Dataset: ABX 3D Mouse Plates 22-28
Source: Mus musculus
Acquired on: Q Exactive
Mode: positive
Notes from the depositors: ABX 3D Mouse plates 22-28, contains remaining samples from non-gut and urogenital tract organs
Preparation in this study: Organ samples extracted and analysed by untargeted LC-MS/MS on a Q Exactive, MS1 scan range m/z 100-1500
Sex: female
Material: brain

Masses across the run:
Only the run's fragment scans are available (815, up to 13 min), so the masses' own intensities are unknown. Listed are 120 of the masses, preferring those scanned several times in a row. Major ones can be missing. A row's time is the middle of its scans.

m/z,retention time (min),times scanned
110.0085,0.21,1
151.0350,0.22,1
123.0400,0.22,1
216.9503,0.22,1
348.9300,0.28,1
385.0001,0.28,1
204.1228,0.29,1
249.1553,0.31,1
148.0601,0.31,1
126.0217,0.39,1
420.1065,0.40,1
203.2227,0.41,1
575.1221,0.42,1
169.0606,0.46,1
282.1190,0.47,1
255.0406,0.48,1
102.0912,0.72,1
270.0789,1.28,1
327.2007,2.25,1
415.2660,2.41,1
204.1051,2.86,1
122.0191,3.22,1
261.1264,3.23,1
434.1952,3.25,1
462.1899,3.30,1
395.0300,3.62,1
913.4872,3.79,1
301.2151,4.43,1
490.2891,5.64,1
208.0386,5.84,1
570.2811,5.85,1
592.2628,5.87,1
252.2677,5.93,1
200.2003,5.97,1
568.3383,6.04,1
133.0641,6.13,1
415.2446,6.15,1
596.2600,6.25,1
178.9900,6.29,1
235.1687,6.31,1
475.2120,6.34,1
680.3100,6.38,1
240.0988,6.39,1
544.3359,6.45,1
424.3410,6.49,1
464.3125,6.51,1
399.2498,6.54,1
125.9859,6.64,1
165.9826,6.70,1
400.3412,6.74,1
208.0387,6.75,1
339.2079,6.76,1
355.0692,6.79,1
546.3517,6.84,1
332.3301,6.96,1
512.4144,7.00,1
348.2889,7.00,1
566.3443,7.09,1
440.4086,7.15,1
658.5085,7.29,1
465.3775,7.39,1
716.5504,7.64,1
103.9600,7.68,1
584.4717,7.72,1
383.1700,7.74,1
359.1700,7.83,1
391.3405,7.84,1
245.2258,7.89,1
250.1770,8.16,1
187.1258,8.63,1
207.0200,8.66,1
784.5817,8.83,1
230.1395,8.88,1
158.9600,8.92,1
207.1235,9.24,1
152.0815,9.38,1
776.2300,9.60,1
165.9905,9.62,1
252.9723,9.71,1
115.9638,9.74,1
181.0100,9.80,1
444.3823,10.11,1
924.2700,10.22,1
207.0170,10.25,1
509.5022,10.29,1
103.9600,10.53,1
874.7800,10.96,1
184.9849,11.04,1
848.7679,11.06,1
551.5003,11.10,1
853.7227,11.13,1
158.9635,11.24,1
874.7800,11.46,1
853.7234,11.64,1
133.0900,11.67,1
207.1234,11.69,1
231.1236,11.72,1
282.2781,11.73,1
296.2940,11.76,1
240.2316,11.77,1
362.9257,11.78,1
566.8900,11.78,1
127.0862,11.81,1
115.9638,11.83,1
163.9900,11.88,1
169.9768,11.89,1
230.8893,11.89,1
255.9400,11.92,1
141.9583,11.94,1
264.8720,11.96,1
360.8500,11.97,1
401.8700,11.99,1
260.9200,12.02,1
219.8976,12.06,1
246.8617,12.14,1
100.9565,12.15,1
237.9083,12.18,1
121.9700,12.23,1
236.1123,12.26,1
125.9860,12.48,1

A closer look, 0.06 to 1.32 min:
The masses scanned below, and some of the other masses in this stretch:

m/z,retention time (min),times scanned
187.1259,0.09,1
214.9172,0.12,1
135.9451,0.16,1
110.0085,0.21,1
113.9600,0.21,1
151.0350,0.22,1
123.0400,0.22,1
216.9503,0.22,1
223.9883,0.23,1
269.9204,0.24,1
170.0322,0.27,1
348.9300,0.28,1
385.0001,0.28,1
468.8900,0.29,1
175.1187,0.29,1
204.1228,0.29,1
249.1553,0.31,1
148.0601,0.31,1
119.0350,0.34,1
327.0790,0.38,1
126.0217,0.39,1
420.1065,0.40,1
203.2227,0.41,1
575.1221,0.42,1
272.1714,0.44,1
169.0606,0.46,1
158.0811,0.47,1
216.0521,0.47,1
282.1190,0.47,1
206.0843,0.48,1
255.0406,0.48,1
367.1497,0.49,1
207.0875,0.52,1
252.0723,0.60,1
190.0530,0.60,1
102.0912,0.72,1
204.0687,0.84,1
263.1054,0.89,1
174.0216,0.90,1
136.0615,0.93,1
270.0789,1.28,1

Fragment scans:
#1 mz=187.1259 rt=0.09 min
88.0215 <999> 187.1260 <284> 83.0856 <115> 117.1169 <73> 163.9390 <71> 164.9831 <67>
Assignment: C9H19N2S+; most likely C9H18N2S as [M+H]+. No structure assigned. (p = 0.93).
Structure candidates for C9H18N2S [M+H]+, most likely first:
N,4-diethyl-4-methyl-1,3-thiazinan-2-imine, CCN=C1NC(C)(CC)CCS1 (0.04)
3-butyl-2,3,6,7-tetrahydro-1,4-thiazepin-5-amine, CCCCC1CSCCC(N)=N1 (0.04)
CSCC(N)=NC1CCCCC1 (in silico) (0.03)
none of these (0.89)
Annotated peaks:
83.0856 C6H11+ (loss of C3H8N2S)
88.0215 C3H6NS+ (loss of C6H13N)
187.1260 C9H19N2S+ precursor

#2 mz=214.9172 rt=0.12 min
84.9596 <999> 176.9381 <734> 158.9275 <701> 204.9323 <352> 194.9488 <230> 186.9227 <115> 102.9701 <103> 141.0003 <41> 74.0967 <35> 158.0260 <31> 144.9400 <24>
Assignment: Likely inorganic or metal-containing ion. (p = 0.80)

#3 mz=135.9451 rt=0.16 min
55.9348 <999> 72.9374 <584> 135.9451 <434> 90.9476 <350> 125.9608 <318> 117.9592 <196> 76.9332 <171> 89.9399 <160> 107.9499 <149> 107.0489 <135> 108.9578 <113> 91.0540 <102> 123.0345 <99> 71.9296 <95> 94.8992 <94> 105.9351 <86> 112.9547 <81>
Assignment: Likely inorganic or metal-containing ion. (p = 0.80)

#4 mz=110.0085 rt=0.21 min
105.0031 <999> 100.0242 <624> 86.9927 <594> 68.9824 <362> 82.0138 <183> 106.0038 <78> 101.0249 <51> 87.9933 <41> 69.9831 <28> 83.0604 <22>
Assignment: Reads as magnesium adduct ion (MgC3H4NO2+). (p = 0.96)

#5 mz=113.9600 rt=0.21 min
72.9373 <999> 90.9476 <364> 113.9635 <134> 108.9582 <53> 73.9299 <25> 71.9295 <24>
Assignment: Likely inorganic or metal-containing ion. (p = 0.80)

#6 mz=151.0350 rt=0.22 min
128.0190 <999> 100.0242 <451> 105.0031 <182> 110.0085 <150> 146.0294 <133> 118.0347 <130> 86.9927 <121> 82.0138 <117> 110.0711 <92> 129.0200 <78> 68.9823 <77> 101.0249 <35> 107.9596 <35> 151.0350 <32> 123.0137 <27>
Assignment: Reads as magnesium adduct ion (MgC5H7N2O2+). (p = 0.79)

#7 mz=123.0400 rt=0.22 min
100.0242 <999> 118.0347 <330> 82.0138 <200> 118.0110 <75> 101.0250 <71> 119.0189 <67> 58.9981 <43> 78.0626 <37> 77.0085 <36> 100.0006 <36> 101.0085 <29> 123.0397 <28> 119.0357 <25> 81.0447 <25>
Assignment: Reads as magnesium adduct ion (MgC4H7N2O+). (p = 0.89)

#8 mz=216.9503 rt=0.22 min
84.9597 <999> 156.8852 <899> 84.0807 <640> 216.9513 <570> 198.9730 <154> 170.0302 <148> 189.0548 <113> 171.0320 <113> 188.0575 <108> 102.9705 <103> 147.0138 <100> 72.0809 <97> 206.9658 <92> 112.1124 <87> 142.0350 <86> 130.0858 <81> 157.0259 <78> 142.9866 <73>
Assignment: Likely inorganic or metal-containing ion. This scan alone may not settle the call. (p = 0.78)

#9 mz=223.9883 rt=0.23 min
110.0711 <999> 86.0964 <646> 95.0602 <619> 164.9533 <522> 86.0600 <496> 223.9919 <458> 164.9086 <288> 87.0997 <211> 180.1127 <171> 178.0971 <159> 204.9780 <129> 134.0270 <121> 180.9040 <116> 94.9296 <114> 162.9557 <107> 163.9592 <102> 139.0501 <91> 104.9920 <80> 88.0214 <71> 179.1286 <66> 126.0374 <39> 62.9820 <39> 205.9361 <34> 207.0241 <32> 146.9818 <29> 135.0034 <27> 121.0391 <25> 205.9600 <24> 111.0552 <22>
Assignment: Likely inorganic or metal-containing ion. This scan alone may not settle the call. (p = 0.78)

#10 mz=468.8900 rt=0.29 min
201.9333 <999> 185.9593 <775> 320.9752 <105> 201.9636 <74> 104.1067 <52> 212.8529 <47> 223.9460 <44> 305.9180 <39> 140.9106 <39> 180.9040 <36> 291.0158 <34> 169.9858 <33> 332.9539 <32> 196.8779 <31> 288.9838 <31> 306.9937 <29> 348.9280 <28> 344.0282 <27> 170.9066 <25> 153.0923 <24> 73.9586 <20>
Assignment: Likely inorganic or metal-containing ion. (p = 0.80)

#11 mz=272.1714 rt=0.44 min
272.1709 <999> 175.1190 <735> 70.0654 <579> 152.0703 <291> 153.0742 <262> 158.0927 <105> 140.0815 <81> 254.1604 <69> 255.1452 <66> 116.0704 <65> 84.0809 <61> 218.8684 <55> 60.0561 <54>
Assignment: C11H22N5O3+; most likely C11H21N5O3 as [M+H]+. No structure assigned. (p = 0.99). Likely class: Carboxylic acids and derivatives.
Structure candidates for C11H21N5O3 [M+H]+, most likely first:
Prolylarginine, N=C(N)NCCCC(NC(=O)C1CCCN1)C(=O)O (0.11)
NC(N)=NCCCC(N)C(=O)N1CCCC1C(=O)O (0.10)
none of these (0.79)
Annotated peaks:
70.0654 C4H8N+
84.0809 C5H10N+ (loss of C6H12N4O3)
116.0704 C5H10NO2+ (loss of C6H12N4O)
140.0815 C6H10N3O+ (loss of C5H12N2O2)
152.0703 C8H10NO2+ (loss of C3H12N4O)
158.0927 C6H12N3O2+ (loss of C5H10N2O)
175.1190 C6H15N4O2+ (loss of C5H7NO)
254.1604 C11H20N5O2+ (loss of H2O)
255.1452 C11H19N4O3+ (loss of NH3)
272.1709 C11H22N5O3+ precursor

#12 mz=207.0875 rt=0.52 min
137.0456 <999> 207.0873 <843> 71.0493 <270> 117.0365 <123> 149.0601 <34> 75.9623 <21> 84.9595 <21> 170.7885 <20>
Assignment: C9H11N4O2+; most likely C9H10N4O2 as [M+H]+. No structure assigned. (p = 0.92). Likely class: Imidazopyrimidines.
Structure candidates for C9H10N4O2 [M+H]+, most likely first:
CC(=O)CCn1cnc2c(=O)[nH]cnc21 (in silico) (0.10)
CC(=O)CCn1cnc2nc[nH]c(=O)c21 (in silico) (0.07)
9-[(Z)-4-hydroxybut-2-enyl]-1H-purin-6-one, O=c1[nH]cnc2c1ncn2CC=CCO (0.03)
none of these (0.80)
Annotated peaks:
71.0493 C4H7O+ (loss of C5H4N4O)
137.0456 C5H5N4O+ (loss of C4H6O)
207.0873 C9H11N4O2+ precursor

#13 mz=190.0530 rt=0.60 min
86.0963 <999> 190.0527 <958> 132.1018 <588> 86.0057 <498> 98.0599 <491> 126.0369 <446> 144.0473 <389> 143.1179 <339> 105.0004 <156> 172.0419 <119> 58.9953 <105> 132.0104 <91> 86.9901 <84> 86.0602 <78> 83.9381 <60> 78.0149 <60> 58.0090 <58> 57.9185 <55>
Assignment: Composition C7H12NO3S+; not identified further. (p = 0.99). Likely class: Carboxylic acids and derivatives.
Structure candidates for C7H11NO3S [M+H]+, most likely first:
2-(2-oxopropyl)-1,3-thiazolidine-4-carboxylic acid, CC(=O)CC1NC(C(=O)O)CS1 (0.15)
2-propanoyl-1,3-thiazolidine-4-carboxylic acid, CCC(=O)C1NC(C(=O)O)CS1 (0.06)
none of these (0.79)
Annotated peaks:
58.9953 C2H3S+ (loss of C5H9NO3)
86.0057 C3H4NS+ (loss of C4H8O3)
86.0602 C4H8NO+ (loss of C3H4O2S)
86.0963 C5H12N+ (loss of C2O3S)
86.9901 C3H3OS+ (loss of C4H9NO2)
98.0599 C5H8NO+ (loss of C2H4O2S)
105.0004 C3H5O2S+ (loss of C4H7NO)
126.0369 C6H8NS+ (loss of CH2O2 + H2O)
132.0104 C4H6NO2S+ (loss of C3H6O)
144.0473 C6H10NOS+ (loss of CH2O2)
172.0419 C7H10NO2S+ (loss of H2O)
190.0527 C7H12NO3S+ precursor

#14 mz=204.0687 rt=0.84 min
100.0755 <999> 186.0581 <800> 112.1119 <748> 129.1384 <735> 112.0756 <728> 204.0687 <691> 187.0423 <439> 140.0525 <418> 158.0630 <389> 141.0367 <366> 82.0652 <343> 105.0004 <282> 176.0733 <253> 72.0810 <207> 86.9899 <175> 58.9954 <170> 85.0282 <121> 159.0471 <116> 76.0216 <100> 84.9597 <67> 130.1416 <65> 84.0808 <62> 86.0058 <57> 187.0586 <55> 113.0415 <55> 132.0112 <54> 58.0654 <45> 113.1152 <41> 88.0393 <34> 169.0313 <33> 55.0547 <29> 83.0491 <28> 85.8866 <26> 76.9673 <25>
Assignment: Best ion formula, uncertain: C8H14NO3S+. (p = 0.60).
Annotated peaks:
58.0654 C3H8N+ (loss of C5H6O3S)
58.9954 C2H3S+ (loss of C6H11NO3)
72.0810 C4H10N+ (loss of C4H4O3S)
76.0216 C2H6NS+ (loss of C6H8O3)
82.0652 C5H8N+ (loss of C3H6O3S)
84.0808 C5H10N+ (loss of C3H4O3S)
85.0282 C4H5O2+ (loss of C4H9NOS)
86.0058 C3H4NS+ (loss of C5H10O3)
86.9899 C3H3OS+ (loss of C5H11NO2)
100.0755 C5H10NO+ (loss of C3H4O2S)
105.0004 C3H5O2S+ (loss of C5H9NO)
112.0756 C6H10NO+ (loss of C2H4O2S)
112.1119 C7H14N+ (loss of CO3S)
113.0415 C6H9S+ (loss of C2H5NO3)
132.0112 C4H6NO2S+ (loss of C4H8O)
140.0525 C7H10NS+ (loss of CH2O2 + H2O)
141.0367 C7H9OS+ (loss of CH5NO2)
158.0630 C7H12NOS+ (loss of CH2O2)
159.0471 C7H11O2S+ (loss of CH3NO)
176.0733 C7H14NO2S+ (loss of CO)
186.0581 C8H12NO2S+ (loss of H2O)
187.0423 C8H11O3S+ (loss of NH3)
204.0687 C8H14NO3S+ precursor

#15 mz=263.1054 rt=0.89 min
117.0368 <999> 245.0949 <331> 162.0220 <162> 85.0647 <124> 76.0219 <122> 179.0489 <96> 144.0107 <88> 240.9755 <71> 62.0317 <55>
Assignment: C10H19N2O4S+; most likely C10H18N2O4S as [M+H]+. No structure assigned. (p = 0.95). Likely class: Carboxylic acids and derivatives.
Annotated peaks:
76.0219 C2H6NS+ (loss of C8H13NO4)
85.0647 C5H9O+ (loss of C5H10N2O3S)
117.0368 C5H9OS+ (loss of C5H10N2O3)
144.0107 C5H6NO2S+ (loss of C5H13NO2)
162.0220 C5H8NO3S+ (loss of C5H11NO)
179.0489 C5H11N2O3S+ (loss of C5H8O)
245.0949 C10H17N2O3S+ (loss of H2O)

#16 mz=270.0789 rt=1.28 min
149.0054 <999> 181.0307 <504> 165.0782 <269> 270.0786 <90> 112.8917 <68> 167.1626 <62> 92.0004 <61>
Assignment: C12H16NO4S+; most likely C12H15NO4S as [M+H]+. No structure assigned. (p = 0.98). Likely class: Carboxylic acids and derivatives.
Structure candidates for C12H15NO4S [M+H]+, most likely first:
COc1cc(CC2NC(C(=O)O)CS2)ccc1O (in silico) (0.15)
none of these (0.85)
Annotated peaks:
149.0054 C8H5OS+ (loss of C4H11NO3)
165.0782 C9H11NO2+•
181.0307 C9H9O2S+ (loss of C3H7NO2)
270.0786 C12H16NO4S+ precursor

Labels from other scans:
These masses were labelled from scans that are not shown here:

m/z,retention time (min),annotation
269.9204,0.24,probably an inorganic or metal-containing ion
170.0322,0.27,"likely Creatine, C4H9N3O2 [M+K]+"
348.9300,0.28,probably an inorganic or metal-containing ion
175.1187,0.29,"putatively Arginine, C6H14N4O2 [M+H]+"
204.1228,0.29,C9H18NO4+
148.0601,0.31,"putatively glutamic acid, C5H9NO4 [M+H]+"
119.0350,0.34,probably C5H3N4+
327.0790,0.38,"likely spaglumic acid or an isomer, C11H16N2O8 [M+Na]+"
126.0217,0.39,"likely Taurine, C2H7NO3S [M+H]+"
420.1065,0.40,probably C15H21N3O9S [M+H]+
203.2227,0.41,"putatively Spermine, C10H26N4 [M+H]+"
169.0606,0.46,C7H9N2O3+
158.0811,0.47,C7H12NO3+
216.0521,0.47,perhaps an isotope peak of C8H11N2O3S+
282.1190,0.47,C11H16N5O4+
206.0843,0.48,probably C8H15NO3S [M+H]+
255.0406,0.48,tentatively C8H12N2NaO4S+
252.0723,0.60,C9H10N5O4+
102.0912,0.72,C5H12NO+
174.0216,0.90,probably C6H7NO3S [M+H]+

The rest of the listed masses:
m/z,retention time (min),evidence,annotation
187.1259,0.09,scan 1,probably C9H18N2S [M+H]+
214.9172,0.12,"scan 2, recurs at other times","probably an inorganic or metal-containing ion (perhaps background, or a peak's tail)"
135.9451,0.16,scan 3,probably an inorganic or metal-containing ion
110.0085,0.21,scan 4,probably a magnesium adduct ion
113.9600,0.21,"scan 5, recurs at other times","probably an inorganic or metal-containing ion (perhaps background, or a peak's tail)"
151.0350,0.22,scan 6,probably a magnesium adduct ion
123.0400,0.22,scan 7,probably a magnesium adduct ion
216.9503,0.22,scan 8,probably an inorganic or metal-containing ion
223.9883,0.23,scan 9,probably an inorganic or metal-containing ion
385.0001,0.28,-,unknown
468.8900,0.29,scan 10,probably an inorganic or metal-containing ion
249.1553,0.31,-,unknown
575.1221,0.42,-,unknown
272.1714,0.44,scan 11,probably C11H21N5O3 [M+H]+
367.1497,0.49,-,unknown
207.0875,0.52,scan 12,probably C9H10N4O2 [M+H]+
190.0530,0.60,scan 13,C7H12NO3S+
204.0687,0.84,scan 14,tentatively C8H14NO3S+
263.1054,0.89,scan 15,probably C10H18N2O4S [M+H]+
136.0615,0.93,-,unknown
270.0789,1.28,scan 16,probably C12H15NO4S [M+H]+